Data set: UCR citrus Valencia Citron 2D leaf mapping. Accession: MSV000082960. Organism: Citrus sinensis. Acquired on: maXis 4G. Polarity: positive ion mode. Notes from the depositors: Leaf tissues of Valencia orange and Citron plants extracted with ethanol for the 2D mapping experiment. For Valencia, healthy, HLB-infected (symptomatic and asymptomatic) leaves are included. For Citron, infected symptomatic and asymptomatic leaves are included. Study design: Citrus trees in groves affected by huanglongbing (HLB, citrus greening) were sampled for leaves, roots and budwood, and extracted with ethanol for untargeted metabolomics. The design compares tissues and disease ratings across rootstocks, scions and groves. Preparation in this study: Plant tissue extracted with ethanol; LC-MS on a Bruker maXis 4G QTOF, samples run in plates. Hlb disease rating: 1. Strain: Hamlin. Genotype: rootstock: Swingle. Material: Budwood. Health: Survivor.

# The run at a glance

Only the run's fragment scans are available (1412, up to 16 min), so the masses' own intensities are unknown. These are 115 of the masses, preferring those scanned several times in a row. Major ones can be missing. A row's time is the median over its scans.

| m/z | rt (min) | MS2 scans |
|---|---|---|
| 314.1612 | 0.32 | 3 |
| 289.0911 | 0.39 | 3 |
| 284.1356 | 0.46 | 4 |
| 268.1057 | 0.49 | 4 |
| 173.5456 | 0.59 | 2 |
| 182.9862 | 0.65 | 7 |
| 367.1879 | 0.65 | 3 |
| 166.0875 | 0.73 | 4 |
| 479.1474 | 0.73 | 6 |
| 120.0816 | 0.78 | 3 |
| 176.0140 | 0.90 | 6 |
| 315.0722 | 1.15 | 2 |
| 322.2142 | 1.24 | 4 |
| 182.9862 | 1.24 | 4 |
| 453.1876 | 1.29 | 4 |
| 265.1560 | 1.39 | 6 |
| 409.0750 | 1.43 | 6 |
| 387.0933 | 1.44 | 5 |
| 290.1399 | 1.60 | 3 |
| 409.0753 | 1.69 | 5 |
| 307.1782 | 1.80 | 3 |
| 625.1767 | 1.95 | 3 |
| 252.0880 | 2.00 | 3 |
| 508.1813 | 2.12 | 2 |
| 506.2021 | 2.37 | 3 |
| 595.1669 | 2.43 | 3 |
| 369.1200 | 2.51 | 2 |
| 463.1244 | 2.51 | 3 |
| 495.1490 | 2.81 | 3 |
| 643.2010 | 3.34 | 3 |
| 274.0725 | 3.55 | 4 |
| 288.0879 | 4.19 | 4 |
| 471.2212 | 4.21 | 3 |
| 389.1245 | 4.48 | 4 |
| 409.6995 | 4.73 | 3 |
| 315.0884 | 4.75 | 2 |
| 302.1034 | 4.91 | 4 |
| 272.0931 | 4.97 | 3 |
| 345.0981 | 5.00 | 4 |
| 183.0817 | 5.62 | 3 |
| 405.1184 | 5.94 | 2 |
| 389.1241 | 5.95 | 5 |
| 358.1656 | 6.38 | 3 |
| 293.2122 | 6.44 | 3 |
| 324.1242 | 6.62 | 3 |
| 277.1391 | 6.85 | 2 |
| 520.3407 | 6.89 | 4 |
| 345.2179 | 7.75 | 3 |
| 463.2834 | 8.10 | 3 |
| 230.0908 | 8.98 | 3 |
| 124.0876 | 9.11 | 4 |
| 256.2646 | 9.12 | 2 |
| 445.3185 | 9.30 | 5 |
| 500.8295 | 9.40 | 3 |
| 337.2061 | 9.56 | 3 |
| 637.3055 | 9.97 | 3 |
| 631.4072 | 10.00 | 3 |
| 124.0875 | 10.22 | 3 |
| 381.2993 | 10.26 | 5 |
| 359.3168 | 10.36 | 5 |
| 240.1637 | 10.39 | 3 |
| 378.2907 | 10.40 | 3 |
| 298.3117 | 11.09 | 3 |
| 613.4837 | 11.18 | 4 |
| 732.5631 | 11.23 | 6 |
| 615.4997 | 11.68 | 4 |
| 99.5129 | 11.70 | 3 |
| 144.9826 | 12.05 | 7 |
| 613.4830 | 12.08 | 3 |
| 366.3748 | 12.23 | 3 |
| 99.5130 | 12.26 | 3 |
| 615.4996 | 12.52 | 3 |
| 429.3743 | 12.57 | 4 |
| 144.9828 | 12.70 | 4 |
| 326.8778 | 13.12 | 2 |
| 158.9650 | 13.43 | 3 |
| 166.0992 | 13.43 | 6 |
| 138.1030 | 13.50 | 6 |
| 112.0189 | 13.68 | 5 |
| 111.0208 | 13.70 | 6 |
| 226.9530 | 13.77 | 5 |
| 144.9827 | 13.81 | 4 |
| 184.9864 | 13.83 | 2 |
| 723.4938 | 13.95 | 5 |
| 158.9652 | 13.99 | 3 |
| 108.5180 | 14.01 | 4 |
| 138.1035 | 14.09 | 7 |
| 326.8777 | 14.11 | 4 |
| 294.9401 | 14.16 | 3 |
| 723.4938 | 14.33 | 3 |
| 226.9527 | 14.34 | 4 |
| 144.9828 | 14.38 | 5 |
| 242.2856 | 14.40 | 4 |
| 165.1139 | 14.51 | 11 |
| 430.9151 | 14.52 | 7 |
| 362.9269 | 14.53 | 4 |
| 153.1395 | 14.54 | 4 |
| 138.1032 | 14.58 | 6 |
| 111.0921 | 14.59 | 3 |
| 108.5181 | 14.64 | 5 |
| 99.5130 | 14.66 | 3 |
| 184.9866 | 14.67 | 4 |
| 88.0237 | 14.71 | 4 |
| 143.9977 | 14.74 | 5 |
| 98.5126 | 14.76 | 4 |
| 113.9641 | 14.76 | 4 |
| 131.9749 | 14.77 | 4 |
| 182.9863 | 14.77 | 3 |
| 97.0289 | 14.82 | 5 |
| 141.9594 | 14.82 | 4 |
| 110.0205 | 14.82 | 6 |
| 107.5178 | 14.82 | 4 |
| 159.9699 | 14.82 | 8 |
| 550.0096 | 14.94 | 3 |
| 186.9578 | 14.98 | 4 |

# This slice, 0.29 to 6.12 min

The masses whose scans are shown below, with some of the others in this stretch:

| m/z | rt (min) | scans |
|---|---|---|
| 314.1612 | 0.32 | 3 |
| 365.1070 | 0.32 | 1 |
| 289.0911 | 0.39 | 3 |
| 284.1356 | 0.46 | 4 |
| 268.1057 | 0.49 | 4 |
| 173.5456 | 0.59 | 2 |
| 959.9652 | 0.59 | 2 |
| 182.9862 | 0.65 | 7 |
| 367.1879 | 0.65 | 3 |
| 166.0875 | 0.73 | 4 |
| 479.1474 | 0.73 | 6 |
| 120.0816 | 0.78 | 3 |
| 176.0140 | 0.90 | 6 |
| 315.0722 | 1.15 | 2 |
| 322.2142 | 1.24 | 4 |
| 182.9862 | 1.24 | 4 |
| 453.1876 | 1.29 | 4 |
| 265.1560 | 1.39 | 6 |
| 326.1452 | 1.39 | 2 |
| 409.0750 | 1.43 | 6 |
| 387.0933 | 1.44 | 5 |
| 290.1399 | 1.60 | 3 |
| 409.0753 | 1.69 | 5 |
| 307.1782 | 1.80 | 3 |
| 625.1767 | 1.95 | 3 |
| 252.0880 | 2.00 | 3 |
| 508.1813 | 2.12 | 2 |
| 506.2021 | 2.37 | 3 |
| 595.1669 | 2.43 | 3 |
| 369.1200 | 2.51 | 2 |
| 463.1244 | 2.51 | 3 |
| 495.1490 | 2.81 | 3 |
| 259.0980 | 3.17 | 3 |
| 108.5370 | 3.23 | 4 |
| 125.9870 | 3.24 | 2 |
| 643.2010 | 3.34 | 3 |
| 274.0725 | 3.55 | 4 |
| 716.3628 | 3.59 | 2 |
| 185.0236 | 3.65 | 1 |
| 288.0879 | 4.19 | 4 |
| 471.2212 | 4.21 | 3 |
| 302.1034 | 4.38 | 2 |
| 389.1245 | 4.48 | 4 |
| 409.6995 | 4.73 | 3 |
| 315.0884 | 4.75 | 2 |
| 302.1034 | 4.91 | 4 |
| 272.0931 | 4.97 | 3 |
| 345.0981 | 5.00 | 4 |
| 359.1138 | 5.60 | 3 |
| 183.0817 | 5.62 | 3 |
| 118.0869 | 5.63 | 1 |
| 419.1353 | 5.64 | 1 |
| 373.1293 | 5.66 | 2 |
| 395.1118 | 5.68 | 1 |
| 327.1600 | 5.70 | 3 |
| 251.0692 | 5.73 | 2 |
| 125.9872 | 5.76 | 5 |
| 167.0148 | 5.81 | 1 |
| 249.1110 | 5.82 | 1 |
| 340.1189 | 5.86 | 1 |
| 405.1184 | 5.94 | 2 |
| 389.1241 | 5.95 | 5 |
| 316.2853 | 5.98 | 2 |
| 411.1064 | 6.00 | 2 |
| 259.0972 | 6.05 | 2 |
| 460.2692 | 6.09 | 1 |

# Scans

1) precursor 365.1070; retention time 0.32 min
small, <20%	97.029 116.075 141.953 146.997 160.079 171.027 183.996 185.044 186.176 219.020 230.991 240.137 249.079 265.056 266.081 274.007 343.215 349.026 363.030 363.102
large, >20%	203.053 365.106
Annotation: Ion formula probably C12H22NaO11+. (p = 0.87).
Peak formulas, by exact mass: 265.056 = C9H13O9+; 203.053 = C6H12NaO6+ (C6H10O5 lost); 185.044 = C8H9O5+; 97.029 = C5H5O2+

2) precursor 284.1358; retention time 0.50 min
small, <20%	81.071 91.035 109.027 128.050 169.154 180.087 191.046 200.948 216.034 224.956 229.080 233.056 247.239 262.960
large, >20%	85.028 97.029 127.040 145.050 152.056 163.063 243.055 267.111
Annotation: Low-mass fragments fit 128.050 C9H6N+, 81.071 C6H9+.

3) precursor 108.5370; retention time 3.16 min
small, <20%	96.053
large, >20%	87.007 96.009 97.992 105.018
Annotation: No annotation.

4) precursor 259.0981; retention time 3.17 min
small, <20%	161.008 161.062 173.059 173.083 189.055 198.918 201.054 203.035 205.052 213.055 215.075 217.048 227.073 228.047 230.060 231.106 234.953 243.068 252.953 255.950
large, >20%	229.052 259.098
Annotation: Ion formula probably C15H15O4+.

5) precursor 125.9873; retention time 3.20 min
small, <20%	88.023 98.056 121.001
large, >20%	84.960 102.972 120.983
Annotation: Probably not a sample metabolite as such: calcium adduct ion, CaC3H4NO2+. (p = 0.65)

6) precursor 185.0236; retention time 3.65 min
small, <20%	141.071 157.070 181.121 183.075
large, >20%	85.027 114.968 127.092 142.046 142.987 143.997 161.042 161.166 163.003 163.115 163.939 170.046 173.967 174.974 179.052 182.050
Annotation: Not annotated.

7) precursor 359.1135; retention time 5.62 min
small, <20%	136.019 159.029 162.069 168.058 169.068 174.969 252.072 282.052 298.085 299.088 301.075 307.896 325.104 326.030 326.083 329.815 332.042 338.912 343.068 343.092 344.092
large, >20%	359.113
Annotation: Likely formula C19H18O7 ([M+H]+, ion C19H19O7+).

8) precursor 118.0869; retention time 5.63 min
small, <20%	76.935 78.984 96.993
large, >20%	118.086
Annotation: Ion formula probably C5H12NO2+.

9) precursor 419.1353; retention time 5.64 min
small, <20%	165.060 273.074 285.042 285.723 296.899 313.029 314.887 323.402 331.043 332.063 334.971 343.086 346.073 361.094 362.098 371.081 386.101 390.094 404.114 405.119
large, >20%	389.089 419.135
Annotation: Tentatively 7-Hydroxy-3,3',4',5,6,8-hexamethoxyflavone, COc1ccc(-c2oc3c(OC)c(O)c(OC)c(OC)c3c(=O)c2OC)cc1OC or a related isomer (C21H22O9, [M+H]+). (p = 0.52).
Peak formulas, by exact mass: 419.135 = C21H23O9+ precursor; 389.089 = C19H17O9+ (C2H6 lost); 361.094 = C18H17O8+ (C3H6O lost); 331.043 = C16H11O8+ (C5H12O lost); 273.074 = C15H13O5+ (C6H10O4 lost)

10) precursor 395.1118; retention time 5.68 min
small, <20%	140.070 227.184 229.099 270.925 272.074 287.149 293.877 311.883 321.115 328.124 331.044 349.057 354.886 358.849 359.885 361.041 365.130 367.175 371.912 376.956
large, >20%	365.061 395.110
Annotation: Composition C20H20NaO7+; not identified further. A better scan would help confirm this.

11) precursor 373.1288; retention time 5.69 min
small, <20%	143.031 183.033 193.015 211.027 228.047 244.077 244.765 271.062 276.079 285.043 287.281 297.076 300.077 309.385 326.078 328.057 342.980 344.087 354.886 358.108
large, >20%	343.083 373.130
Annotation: Tentatively Tangeritin, COc1ccc(-c2cc(=O)c3c(OC)c(OC)c(OC)c(OC)c3o2)cc1 or a related isomer (C20H20O7, [M+H]+). (p = 0.55). Likely class: Flavonoids.
Structure candidates for C20H20O7 [M+H]+, most likely first: Tangeritin, COc1ccc(-c2cc(=O)c3c(OC)c(OC)c(OC)c(OC)c3o2)cc1, p=0.34; none of these, p=0.66
Peak formulas, by exact mass: 373.130 = C20H21O7+ precursor; 343.083 = C18H15O7+ (C2H6 lost); 297.076 = C17H13O5+ (C3H8O2 lost); 271.062 = C15H11O5+ (C5H10O2 lost)

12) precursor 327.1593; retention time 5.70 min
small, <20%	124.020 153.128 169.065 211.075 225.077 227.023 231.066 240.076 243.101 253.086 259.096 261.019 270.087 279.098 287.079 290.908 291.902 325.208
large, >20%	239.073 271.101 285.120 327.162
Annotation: Ion formula probably C20H23O4+.

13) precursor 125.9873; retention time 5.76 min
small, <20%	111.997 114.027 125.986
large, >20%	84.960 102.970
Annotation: Reads as inorganic or metal-containing ion. (p = 0.80)

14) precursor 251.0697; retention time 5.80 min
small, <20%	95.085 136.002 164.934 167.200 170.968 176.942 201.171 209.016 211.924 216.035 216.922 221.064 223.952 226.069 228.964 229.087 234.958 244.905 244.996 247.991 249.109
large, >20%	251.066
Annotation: Ion formula probably C14H12NaO3+. Another ion of the same compound would help confirm this.

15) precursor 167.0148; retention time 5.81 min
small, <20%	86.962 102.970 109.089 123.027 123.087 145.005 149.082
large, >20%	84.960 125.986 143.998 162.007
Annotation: Probably not a sample metabolite as such: manganese adduct ion, MnC6H10NO+. (p = 0.63)

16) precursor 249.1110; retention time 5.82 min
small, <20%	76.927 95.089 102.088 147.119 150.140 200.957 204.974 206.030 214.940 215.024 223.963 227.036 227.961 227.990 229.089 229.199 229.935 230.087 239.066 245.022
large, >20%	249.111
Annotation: Ion formula probably C12H18NaO4+. Another ion of the same compound would help confirm this.

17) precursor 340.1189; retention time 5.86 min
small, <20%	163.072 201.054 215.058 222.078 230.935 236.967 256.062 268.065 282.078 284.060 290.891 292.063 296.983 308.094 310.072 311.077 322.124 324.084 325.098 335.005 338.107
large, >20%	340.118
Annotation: Ion formula probably C19H18NO5+. A better scan would help confirm this. (p = 0.83).
Peak formulas, by exact mass: 340.118 = C19H18NO5+ precursor; 324.084 = C18H14NO5+ (CH4 lost); 310.072 = C17H12NO5+ (C2H6 lost); 308.094 = C18H14NO4+ (CH4O lost); 282.078 = C16H12NO4+ (C3H6O lost); 256.062 = C14H10NO4+ (C5H8O lost); 222.078 = C11H12NO4+ (C8H6O lost); 201.054 = C12H9O3+ (C7H9NO2 lost)

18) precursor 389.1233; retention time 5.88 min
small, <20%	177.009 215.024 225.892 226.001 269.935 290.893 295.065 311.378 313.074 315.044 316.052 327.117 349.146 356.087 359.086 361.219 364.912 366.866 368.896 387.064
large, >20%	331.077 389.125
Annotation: Composition C20H21O8+; not identified further. A better scan would help confirm this.

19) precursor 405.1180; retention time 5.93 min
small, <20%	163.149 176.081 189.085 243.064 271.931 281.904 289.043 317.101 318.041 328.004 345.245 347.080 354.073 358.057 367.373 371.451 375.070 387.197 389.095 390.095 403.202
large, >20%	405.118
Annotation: Likely formula C20H20O9 ([M+H]+, ion C20H21O9+).

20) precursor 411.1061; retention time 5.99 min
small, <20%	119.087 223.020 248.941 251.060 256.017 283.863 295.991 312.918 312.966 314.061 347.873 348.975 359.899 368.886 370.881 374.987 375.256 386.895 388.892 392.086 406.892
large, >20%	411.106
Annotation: Ion formula probably C20H20NaO8+. A better scan would help confirm this.

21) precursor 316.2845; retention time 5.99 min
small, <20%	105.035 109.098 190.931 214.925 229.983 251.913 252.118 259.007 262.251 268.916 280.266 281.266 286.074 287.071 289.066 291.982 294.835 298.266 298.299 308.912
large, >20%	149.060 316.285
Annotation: Ion formula probably C18H38NO3+.

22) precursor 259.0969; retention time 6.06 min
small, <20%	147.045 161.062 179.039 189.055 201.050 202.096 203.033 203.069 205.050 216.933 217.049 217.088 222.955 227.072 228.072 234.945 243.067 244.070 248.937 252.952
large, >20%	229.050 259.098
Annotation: Tentatively Xanthoxyletin, COc1c2c(cc3oc(=O)ccc13)OC(C)(C)C=C2 or a related isomer (C15H14O4, [M+H]+). (p = 0.55).
Structure candidates for C15H14O4 [M+H]+, most likely first: Xanthoxyletin, COc1c2c(cc3oc(=O)ccc13)OC(C)(C)C=C2, p=0.25; 4-methoxy-8,8-dimethylpyrano[2,3-f]chromen-2-one, COc1cc(=O)oc2c3c(ccc12)OC(C)(C)C=C3, p=0.10; Alloxanthoxyletin, COc1cc2oc(=O)ccc2c2c1C=CC(C)(C)O2, p=0.10; 5-Methoxyseselin, COc1cc2c(c3oc(=O)ccc13)C=CC(C)(C)O2, p=0.06; none of these, p=0.49
Peak formulas, by exact mass: 259.098 = C15H15O4+ precursor; 243.067 = C14H11O4+ (CH4 lost); 229.050 = C13H9O4+ (C2H6 lost); 217.049 = C12H9O4+ (C3H6 lost); 205.050 = C11H9O4+ (C4H6 lost); 203.069 = C12H11O3+ (C3H4O lost); 203.033 = C11H7O4+ (C4H8 lost); 189.055 = C11H9O3+ (C4H6O lost); 147.045 = C9H7O2+ (C6H8O2 lost)

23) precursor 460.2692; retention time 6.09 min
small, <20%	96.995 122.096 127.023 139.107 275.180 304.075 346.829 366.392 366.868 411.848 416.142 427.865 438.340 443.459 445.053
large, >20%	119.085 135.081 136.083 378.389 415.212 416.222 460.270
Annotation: Neutral losses: C2H7N to 415.212. Low-mass fragments fit 119.085 C9H11+.

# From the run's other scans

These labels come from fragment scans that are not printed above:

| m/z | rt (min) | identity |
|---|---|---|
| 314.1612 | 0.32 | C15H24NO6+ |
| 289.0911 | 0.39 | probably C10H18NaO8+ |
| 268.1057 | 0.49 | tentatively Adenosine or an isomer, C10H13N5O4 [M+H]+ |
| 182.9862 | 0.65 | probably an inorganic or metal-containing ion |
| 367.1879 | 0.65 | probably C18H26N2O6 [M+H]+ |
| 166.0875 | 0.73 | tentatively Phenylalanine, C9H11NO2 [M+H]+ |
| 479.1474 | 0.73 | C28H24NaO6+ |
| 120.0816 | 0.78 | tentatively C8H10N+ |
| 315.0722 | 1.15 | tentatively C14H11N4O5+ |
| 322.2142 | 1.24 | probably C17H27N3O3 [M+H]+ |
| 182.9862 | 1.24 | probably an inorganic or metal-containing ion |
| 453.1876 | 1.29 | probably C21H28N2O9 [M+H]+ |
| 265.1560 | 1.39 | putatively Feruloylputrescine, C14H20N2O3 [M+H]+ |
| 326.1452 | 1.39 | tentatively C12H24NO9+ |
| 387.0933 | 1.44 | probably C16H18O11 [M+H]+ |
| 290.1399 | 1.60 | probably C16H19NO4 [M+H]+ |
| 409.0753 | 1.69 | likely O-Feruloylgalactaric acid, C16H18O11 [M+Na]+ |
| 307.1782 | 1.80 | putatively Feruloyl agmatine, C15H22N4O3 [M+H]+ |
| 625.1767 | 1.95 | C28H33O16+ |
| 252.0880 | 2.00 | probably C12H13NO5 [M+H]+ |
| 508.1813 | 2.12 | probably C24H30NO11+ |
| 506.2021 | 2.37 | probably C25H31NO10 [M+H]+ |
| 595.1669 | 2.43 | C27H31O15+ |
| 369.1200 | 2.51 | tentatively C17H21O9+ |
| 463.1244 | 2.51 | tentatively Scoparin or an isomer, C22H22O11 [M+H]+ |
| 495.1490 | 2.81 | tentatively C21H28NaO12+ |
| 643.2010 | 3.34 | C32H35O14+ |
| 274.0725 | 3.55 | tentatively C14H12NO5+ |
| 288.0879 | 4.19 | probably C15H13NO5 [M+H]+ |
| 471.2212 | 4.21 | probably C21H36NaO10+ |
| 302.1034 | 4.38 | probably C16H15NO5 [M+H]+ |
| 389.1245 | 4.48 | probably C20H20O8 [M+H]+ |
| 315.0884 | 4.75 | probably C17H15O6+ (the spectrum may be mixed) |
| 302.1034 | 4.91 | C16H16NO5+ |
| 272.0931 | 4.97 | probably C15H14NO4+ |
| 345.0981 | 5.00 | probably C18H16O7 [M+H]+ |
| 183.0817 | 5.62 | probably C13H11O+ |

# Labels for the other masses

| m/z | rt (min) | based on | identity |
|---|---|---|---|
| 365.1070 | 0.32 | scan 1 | tentatively C12H22NaO11+ |
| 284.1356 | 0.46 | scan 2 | unknown |
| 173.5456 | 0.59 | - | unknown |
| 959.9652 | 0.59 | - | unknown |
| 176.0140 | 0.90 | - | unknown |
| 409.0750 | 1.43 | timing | probably [M+Na]+ of the molecule that gives 387.0933 (C16H18O11) |
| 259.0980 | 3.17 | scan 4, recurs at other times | tentatively C15H15O4+ (perhaps background, or a peak's tail) |
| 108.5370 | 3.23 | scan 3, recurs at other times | unknown (perhaps background, or a peak's tail) |
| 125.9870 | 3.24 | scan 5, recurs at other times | probably a calcium adduct ion (perhaps background, or a peak's tail) |
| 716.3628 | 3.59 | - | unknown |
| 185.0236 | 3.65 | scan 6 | unknown |
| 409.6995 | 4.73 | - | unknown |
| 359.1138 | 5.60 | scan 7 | probably C19H18O7 [M+H]+ |
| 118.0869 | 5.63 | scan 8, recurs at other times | tentatively C5H12NO2+ (perhaps background, or a peak's tail) |
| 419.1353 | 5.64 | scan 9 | tentatively 7-Hydroxy-3,3',4',5,6,8-hexamethoxyflavone or an isomer, C21H22O9 [M+H]+ |
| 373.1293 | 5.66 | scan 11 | tentatively Tangeritin or an isomer, C20H20O7 [M+H]+ |
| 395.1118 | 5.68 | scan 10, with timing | probably [M+Na]+ of the molecule that gives 373.1293 (tentatively Tangeritin or an isomer) |
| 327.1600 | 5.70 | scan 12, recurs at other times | tentatively C20H23O4+ (perhaps background, or a peak's tail) |
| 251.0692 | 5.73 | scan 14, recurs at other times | tentatively C14H12NaO3+ (perhaps background, or a peak's tail) |
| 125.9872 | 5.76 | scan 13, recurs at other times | probably an inorganic or metal-containing ion (perhaps background, or a peak's tail) |
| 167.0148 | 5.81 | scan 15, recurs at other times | probably a manganese adduct ion (perhaps background, or a peak's tail) |
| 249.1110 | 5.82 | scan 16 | tentatively C12H18NaO4+ |
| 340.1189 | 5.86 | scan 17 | tentatively C19H18NO5+ |
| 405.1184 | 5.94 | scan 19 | probably C20H20O9 [M+H]+ |
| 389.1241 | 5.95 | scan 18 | probably C20H21O8+ |
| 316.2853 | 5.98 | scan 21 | tentatively C18H38NO3+ |
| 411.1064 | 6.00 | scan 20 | tentatively C20H20NaO8+ |
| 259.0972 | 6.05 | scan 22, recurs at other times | tentatively Xanthoxyletin or an isomer, C15H14O4 [M+H]+ (perhaps background, or a peak's tail) |
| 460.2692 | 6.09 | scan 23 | unknown |

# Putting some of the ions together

- At 1.44 min, 2 masses probably come from one molecule, C16H18O11: 387.0933 [M+H]+ and 409.0750 [M+Na]+.
- At 5.66 min, 2 masses probably come from one molecule, tentatively Tangeritin or an isomer (C20H20O7): 373.1293 [M+H]+ and 395.1118 [M+Na]+.